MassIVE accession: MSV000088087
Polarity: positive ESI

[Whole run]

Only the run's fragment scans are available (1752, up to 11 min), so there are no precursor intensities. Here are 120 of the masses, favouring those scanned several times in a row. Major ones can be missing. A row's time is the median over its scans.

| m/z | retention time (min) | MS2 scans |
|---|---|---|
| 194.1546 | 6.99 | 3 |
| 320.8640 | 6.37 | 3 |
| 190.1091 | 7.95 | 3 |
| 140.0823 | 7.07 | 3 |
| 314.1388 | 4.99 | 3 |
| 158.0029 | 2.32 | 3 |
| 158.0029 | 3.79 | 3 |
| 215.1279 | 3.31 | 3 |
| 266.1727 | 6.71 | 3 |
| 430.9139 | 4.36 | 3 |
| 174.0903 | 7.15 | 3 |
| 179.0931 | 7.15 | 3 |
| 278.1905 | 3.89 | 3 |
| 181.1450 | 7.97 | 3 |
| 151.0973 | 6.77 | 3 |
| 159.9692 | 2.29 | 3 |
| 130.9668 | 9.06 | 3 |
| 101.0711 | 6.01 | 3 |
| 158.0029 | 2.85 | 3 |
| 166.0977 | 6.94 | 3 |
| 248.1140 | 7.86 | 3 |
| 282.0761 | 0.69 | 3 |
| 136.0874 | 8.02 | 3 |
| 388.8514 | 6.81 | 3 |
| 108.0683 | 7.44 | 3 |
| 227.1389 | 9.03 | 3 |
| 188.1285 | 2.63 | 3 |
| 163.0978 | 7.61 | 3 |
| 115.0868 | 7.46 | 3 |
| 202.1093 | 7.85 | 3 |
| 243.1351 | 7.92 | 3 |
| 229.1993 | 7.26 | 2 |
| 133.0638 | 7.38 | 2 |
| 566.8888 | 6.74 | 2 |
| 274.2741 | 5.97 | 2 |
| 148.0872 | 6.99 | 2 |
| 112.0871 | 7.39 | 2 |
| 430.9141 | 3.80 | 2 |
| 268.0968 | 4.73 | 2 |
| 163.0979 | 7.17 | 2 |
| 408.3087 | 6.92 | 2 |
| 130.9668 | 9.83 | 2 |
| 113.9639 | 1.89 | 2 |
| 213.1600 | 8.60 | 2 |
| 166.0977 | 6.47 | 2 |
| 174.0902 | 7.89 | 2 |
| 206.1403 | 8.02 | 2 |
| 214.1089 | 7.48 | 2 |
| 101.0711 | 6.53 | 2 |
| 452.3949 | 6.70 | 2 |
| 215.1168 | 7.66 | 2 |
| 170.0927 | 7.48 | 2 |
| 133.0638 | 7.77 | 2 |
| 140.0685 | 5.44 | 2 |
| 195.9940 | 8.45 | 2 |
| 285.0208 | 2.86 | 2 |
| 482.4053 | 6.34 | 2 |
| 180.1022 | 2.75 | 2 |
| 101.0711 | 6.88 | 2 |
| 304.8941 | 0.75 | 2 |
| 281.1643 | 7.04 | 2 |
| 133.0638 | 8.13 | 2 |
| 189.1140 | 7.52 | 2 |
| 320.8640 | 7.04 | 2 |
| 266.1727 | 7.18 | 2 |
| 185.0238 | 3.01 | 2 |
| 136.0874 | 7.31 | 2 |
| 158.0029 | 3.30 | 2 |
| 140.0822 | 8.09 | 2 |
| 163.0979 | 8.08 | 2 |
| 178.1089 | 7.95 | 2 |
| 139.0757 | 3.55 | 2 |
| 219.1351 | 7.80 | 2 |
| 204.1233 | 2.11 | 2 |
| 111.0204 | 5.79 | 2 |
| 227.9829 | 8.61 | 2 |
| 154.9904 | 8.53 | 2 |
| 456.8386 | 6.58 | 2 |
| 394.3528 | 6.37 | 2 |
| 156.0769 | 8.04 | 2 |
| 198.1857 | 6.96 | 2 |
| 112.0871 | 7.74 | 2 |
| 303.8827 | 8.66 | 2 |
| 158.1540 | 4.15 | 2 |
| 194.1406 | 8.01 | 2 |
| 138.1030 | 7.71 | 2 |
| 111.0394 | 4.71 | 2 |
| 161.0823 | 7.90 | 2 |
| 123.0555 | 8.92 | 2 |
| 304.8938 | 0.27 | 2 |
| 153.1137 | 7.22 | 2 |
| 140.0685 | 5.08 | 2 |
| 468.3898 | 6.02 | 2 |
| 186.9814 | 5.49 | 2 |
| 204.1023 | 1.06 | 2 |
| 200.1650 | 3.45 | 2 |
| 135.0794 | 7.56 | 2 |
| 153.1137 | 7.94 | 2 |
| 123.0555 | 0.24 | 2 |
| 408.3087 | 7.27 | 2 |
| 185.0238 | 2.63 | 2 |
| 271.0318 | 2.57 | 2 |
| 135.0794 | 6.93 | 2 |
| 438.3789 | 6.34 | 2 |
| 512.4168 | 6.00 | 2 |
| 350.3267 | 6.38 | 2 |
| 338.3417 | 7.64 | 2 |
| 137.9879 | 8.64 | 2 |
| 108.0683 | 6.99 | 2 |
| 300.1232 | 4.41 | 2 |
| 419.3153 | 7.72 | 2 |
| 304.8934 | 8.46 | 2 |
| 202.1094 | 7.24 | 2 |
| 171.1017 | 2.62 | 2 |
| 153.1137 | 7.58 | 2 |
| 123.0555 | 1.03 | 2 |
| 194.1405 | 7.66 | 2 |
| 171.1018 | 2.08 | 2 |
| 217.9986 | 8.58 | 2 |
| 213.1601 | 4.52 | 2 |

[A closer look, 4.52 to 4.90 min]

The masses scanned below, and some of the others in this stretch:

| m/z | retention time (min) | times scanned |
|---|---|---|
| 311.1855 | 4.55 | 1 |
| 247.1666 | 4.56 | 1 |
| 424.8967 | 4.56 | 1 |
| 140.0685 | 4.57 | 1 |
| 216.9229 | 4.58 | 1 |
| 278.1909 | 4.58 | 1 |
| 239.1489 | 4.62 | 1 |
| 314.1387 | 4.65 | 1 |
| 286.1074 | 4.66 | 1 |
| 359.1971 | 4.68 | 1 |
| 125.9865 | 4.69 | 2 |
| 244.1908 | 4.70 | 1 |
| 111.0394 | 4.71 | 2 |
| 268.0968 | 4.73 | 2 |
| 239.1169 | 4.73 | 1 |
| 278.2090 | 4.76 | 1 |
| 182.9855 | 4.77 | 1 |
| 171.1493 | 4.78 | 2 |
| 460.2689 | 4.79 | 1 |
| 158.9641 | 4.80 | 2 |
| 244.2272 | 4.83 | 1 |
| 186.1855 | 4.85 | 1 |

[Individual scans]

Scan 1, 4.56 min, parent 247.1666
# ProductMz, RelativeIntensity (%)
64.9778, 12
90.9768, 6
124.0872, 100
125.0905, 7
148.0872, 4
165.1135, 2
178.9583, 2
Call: Ion formula C12H19N6+; adduct and structure open.
Fragment ions:
- 148.0872 C8H10N3+ (C4H9N3 lost)
- 124.0872 C6H10N3+

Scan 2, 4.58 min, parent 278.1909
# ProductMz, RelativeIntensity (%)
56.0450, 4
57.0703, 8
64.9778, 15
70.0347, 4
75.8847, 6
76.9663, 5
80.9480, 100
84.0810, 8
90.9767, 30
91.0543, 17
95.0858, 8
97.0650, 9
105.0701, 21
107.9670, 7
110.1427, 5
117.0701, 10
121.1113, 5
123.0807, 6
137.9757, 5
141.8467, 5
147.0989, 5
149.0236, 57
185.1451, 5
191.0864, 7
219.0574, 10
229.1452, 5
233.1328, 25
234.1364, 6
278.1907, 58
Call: Ion formula C20H24N+; adduct and structure open. Much of the strong signal is not assigned to this ion.

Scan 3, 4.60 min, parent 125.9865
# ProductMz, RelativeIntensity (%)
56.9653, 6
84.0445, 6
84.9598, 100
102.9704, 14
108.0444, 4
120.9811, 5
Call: Probably not a sample metabolite as such: calcium adduct ion, CaC3H4NO2+.

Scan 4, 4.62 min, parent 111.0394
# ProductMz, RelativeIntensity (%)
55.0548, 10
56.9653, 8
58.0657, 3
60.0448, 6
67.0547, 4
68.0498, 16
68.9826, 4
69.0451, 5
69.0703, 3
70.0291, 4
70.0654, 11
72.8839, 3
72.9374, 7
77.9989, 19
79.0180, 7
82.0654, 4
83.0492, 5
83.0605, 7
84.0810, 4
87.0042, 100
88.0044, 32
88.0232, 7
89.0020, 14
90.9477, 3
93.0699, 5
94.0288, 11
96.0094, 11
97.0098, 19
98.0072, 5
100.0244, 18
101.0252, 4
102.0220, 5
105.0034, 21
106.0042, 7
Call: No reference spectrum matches. No formula scored well. Low-mass fragments fit 60.0448 C2H6NO+.

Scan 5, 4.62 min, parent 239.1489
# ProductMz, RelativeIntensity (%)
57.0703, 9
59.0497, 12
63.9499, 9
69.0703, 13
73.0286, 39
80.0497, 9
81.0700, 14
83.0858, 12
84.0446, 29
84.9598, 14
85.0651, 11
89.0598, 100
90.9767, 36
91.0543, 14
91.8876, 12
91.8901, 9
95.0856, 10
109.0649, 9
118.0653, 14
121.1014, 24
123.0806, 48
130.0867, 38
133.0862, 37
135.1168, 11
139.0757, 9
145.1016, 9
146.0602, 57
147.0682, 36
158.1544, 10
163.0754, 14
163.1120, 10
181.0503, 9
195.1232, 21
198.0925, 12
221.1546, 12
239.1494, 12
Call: Tentative composition C10H23O6+.
Fragment ions:
- 239.1494 C10H23O6+ (precursor)
- 195.1232 C8H19O5+ (C2H4O lost)
- 139.0757 C8H11O2+
- 133.0862 C6H13O3+
- 123.0806 C8H11O+
- 121.1014 C9H13+
- 109.0649 C7H9O+
- 95.0856 C7H11+
- 91.0543 C7H7+
- 89.0598 C4H9O2+
- 85.0651 C5H9O+
- 83.0858 C6H11+
- 81.0700 C6H9+
- 73.0286 C3H5O2+
- 69.0703 C5H9+
- 59.0497 C3H7O+
- 57.0703 C4H9+
Possible structures for C10H22O6 [M+H]+ (probability):
- pentaethylene glycol, OCCOCCOCCOCCOCCO, p=0.21
- none of these, p=0.79

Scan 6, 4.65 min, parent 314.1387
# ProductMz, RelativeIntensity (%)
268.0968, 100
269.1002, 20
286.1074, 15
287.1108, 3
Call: C18H19NO4, seen as [M+H]+; assigned to Coumarin 314, CCOC(=O)c1cc2cc3c4c(c2oc1=O)CCCN4CCC3. Likely class: Coumarins and derivatives.
Fragment ions:
- 286.1074 C16H16NO4+ (C2H4 lost)
- 268.0968 C16H14NO3+ (C2H6O lost)
Possible structures for C18H19NO4 [M+H]+ (probability):
- Coumarin 314, CCOC(=O)c1cc2cc3c4c(c2oc1=O)CCCN4CCC3, p=0.93
- none of these, p=0.07

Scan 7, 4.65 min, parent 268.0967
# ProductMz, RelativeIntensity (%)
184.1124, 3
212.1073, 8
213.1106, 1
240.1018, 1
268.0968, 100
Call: Ion formula C16H14NO3+; adduct and structure open. Likely class: Coumarins and derivatives.
Fragment ions:
- 268.0968 C16H14NO3+ (precursor)
- 240.1018 C15H14NO2+ (CO lost)
- 212.1073 C14H14NO+ (C2O2 lost)
- 184.1124 C13H14N+ (C3O3 lost)

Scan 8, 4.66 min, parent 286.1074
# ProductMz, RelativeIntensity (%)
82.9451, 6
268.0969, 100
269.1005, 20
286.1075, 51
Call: [M+H]+ of C16H15NO4, probably Coumarin 343, O=C(O)c1cc2cc3c4c(c2oc1=O)CCCN4CCC3. Likely class: Coumarins and derivatives.
Fragment ions:
- 286.1075 C16H16NO4+ (precursor)
- 268.0969 C16H14NO3+ (H2O lost)
Possible structures for C16H15NO4 [M+H]+ (probability):
- Coumarin 343, O=C(O)c1cc2cc3c4c(c2oc1=O)CCCN4CCC3, p=0.75
- none of these, p=0.25

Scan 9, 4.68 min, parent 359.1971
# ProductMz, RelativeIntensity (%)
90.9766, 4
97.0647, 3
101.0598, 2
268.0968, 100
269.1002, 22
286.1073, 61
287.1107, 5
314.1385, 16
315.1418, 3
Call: Tentative composition C20H27N2O4+. Much of the strong signal is not assigned to this ion.

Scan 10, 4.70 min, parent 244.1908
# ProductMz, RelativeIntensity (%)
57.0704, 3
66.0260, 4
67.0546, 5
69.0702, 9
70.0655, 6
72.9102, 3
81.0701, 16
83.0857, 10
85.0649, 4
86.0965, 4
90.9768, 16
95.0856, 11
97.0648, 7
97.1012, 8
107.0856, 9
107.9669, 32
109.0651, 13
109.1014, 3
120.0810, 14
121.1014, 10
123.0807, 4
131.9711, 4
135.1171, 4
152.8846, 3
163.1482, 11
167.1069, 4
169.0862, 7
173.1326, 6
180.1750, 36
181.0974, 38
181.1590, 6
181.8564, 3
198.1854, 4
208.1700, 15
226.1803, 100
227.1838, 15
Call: C13H26NO3+; most likely C13H25NO3 as [M+H]+. No structure assigned. Likely class: Fatty Acyls.
Fragment ions:
- 226.1803 C13H24NO2+ (H2O lost)
- 208.1700 C13H22NO+ (2 H2O lost)
- 181.1590 C12H21O+ (CH5NO2 lost)
- 180.1750 C12H22N+ (CH2O2 + H2O lost)
- 173.1326 C13H17+
- 163.1482 C12H19+
- 123.0807 C8H11O+
- 121.1014 C9H13+
- 120.0810 C8H10N+
- 109.0651 C7H9O+
- 107.0856 C8H11+
- 97.1012 C7H13+
- 97.0648 C6H9O+
- 95.0856 C7H11+
- 86.0965 C5H12N+
- 85.0649 C5H9O+
- 83.0857 C6H11+
- 81.0701 C6H9+
- 70.0655 C4H8N+
- 69.0702 C5H9+
- 67.0546 C5H7+
Possible structures for C13H25NO3 [M+H]+ (probability):
- 13-amino-13-oxotridecanoic acid, NC(=O)CCCCCCCCCCCC(=O)O (in silico), p=0.13
- N-Undecanoylglycine, CCCCCCCCCCC(=O)NCC(=O)O, p=0.05
- none of these, p=0.82

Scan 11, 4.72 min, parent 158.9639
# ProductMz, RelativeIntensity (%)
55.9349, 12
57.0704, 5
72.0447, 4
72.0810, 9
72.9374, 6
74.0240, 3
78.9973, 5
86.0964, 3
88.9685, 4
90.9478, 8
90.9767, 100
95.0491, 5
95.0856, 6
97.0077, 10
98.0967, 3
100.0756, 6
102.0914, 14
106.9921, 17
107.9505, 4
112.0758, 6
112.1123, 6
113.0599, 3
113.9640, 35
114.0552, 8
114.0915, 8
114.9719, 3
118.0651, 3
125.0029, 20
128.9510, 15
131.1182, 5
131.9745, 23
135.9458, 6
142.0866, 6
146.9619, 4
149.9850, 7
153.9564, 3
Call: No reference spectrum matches. No formula scored well.

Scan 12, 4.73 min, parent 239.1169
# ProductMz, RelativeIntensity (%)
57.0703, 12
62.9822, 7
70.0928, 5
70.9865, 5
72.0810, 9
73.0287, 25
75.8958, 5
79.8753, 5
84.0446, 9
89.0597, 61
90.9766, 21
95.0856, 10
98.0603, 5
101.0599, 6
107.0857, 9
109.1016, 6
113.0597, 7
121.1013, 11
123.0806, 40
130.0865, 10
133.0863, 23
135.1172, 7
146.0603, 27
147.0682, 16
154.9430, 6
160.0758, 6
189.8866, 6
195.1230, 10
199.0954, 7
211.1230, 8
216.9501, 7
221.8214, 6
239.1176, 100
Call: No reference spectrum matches. No formula scored well. Mass differences fit CO to 211.1230. Low-mass fragments fit 135.1172 C10H15+, 133.0863 C6H13O3+, 130.0865 C6H12NO2+, 123.0806 C8H11O+, 121.1013 C9H13+, 109.1016 C8H13+, 107.0857 C8H11+, 101.0599 C5H9O2+, 98.0603 C5H8NO+, 95.0856 C7H11+, 89.0597 C4H9O2+, 84.0446 C4H6NO+, 73.0287 C3H5O2+, 72.0810 C4H10N+, 57.0703 C4H9+. Commonly read as 133.0863 (polyethylene glycol unit), 89.0597 (polyethylene glycol unit), though other structures fit.

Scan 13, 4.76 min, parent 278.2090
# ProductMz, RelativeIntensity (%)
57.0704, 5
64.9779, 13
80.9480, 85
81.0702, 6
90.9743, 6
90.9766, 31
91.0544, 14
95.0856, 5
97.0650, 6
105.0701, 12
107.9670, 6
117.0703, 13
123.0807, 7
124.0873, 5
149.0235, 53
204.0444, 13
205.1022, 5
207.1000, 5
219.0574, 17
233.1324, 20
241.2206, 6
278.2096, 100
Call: Ion formula C15H29NNaO2+; adduct and structure open. Another ion of the same compound would help confirm this.

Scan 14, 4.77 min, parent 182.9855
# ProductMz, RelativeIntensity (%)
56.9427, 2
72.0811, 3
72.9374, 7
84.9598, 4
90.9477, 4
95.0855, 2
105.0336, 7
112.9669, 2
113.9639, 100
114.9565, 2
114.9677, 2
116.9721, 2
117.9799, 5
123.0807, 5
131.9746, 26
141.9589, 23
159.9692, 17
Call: Reads as inorganic or metal-containing ion.

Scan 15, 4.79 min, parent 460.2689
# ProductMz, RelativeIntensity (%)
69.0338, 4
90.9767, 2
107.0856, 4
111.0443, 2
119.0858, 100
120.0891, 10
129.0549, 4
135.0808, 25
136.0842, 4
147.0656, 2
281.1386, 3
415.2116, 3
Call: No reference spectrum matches. No formula scored well. Low-mass fragments fit 135.0808 C9H11O+, 119.0858 C9H11+.

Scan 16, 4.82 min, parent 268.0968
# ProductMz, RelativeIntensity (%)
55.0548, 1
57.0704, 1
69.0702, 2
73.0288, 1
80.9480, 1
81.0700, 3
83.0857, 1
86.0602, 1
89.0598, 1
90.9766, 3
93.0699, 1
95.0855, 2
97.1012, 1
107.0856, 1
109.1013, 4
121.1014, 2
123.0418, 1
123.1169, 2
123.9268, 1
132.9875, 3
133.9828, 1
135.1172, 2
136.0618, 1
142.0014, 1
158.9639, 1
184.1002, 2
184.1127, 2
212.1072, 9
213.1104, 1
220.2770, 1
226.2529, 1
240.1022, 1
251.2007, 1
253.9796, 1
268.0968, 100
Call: Ion formula C16H14NO3+; adduct and structure open. A better scan would help confirm this.

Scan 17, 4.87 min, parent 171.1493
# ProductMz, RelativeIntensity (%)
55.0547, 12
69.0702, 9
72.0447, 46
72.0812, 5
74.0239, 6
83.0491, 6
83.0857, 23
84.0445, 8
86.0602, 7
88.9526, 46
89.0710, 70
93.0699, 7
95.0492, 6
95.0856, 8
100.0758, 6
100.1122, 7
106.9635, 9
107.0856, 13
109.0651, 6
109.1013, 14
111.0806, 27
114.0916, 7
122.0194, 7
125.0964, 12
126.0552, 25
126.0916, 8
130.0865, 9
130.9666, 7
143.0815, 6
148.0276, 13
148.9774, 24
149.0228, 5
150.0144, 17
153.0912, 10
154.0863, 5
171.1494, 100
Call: C9H19N2O+; most likely C9H18N2O as [M+H]+. No structure assigned.
Fragment ions:
- 171.1494 C9H19N2O+ (precursor)
- 126.0916 C7H12NO+ (C2H7N lost)
- 125.0964 C8H13O+ (CH6N2 lost)
- 114.0916 C6H12NO+ (C3H7N lost)
- 111.0806 C7H11O+ (C2H8N2 lost)
- 109.1013 C8H13+ (CH6N2O lost)
- 107.0856 C8H11+
- 100.1122 C6H14N+ (C3H5NO lost)
- 100.0758 C5H10NO+ (C4H9N lost)
- 95.0856 C7H11+ (C2H8N2O lost)
- 93.0699 C7H9+
- 89.0710 C3H9N2O+ (C6H10 lost)
- 86.0602 C4H8NO+ (C5H11N lost)
- 84.0445 C4H6NO+ (C5H13N lost)
- 83.0857 C6H11+ (C3H8N2O lost)
- 83.0491 C5H7O+ (C4H12N2 lost)
- 72.0812 C4H10N+ (C5H9NO lost)
- 72.0447 C3H6NO+ (C6H13N lost)
- 69.0702 C5H9+
- 55.0547 C4H7+

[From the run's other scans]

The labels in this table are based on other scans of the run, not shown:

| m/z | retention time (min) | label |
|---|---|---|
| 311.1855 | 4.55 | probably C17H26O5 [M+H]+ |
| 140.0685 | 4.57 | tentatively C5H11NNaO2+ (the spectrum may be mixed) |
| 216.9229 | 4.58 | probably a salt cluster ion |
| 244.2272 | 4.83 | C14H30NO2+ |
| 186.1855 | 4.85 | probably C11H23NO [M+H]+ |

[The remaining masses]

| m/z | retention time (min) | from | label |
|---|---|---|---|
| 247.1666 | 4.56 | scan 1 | C12H19N6+ |
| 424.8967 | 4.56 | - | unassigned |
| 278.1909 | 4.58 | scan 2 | probably C20H24N+ (the spectrum may be mixed) |
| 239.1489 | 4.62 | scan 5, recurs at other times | tentatively C10H23O6+ (perhaps background, or a peak's tail) |
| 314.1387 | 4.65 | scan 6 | Coumarin 314, C18H19NO4 [M+H]+, usually a lab contaminant |
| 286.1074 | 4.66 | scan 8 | likely Coumarin 343, C16H15NO4 [M+H]+, usually a lab contaminant |
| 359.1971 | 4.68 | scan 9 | tentatively C20H27N2O4+ (the spectrum may be mixed) |
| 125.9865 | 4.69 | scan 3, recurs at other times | probably a calcium adduct ion (perhaps background, or a peak's tail) |
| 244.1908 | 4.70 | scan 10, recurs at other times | probably C13H25NO3 [M+H]+ (perhaps background, or a peak's tail) |
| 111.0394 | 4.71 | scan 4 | unassigned |
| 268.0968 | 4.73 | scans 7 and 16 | C16H14NO3+ |
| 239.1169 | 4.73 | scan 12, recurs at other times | unassigned (perhaps background, or a peak's tail) |
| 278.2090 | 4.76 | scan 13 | probably C15H29NNaO2+ |
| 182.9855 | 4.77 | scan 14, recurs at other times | probably an inorganic or metal-containing ion (perhaps background, or a peak's tail) |
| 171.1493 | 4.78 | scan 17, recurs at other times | probably C9H18N2O [M+H]+ (perhaps background, or a peak's tail) |
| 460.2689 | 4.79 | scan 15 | unassigned |
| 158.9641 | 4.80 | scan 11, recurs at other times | unassigned (perhaps background, or a peak's tail) |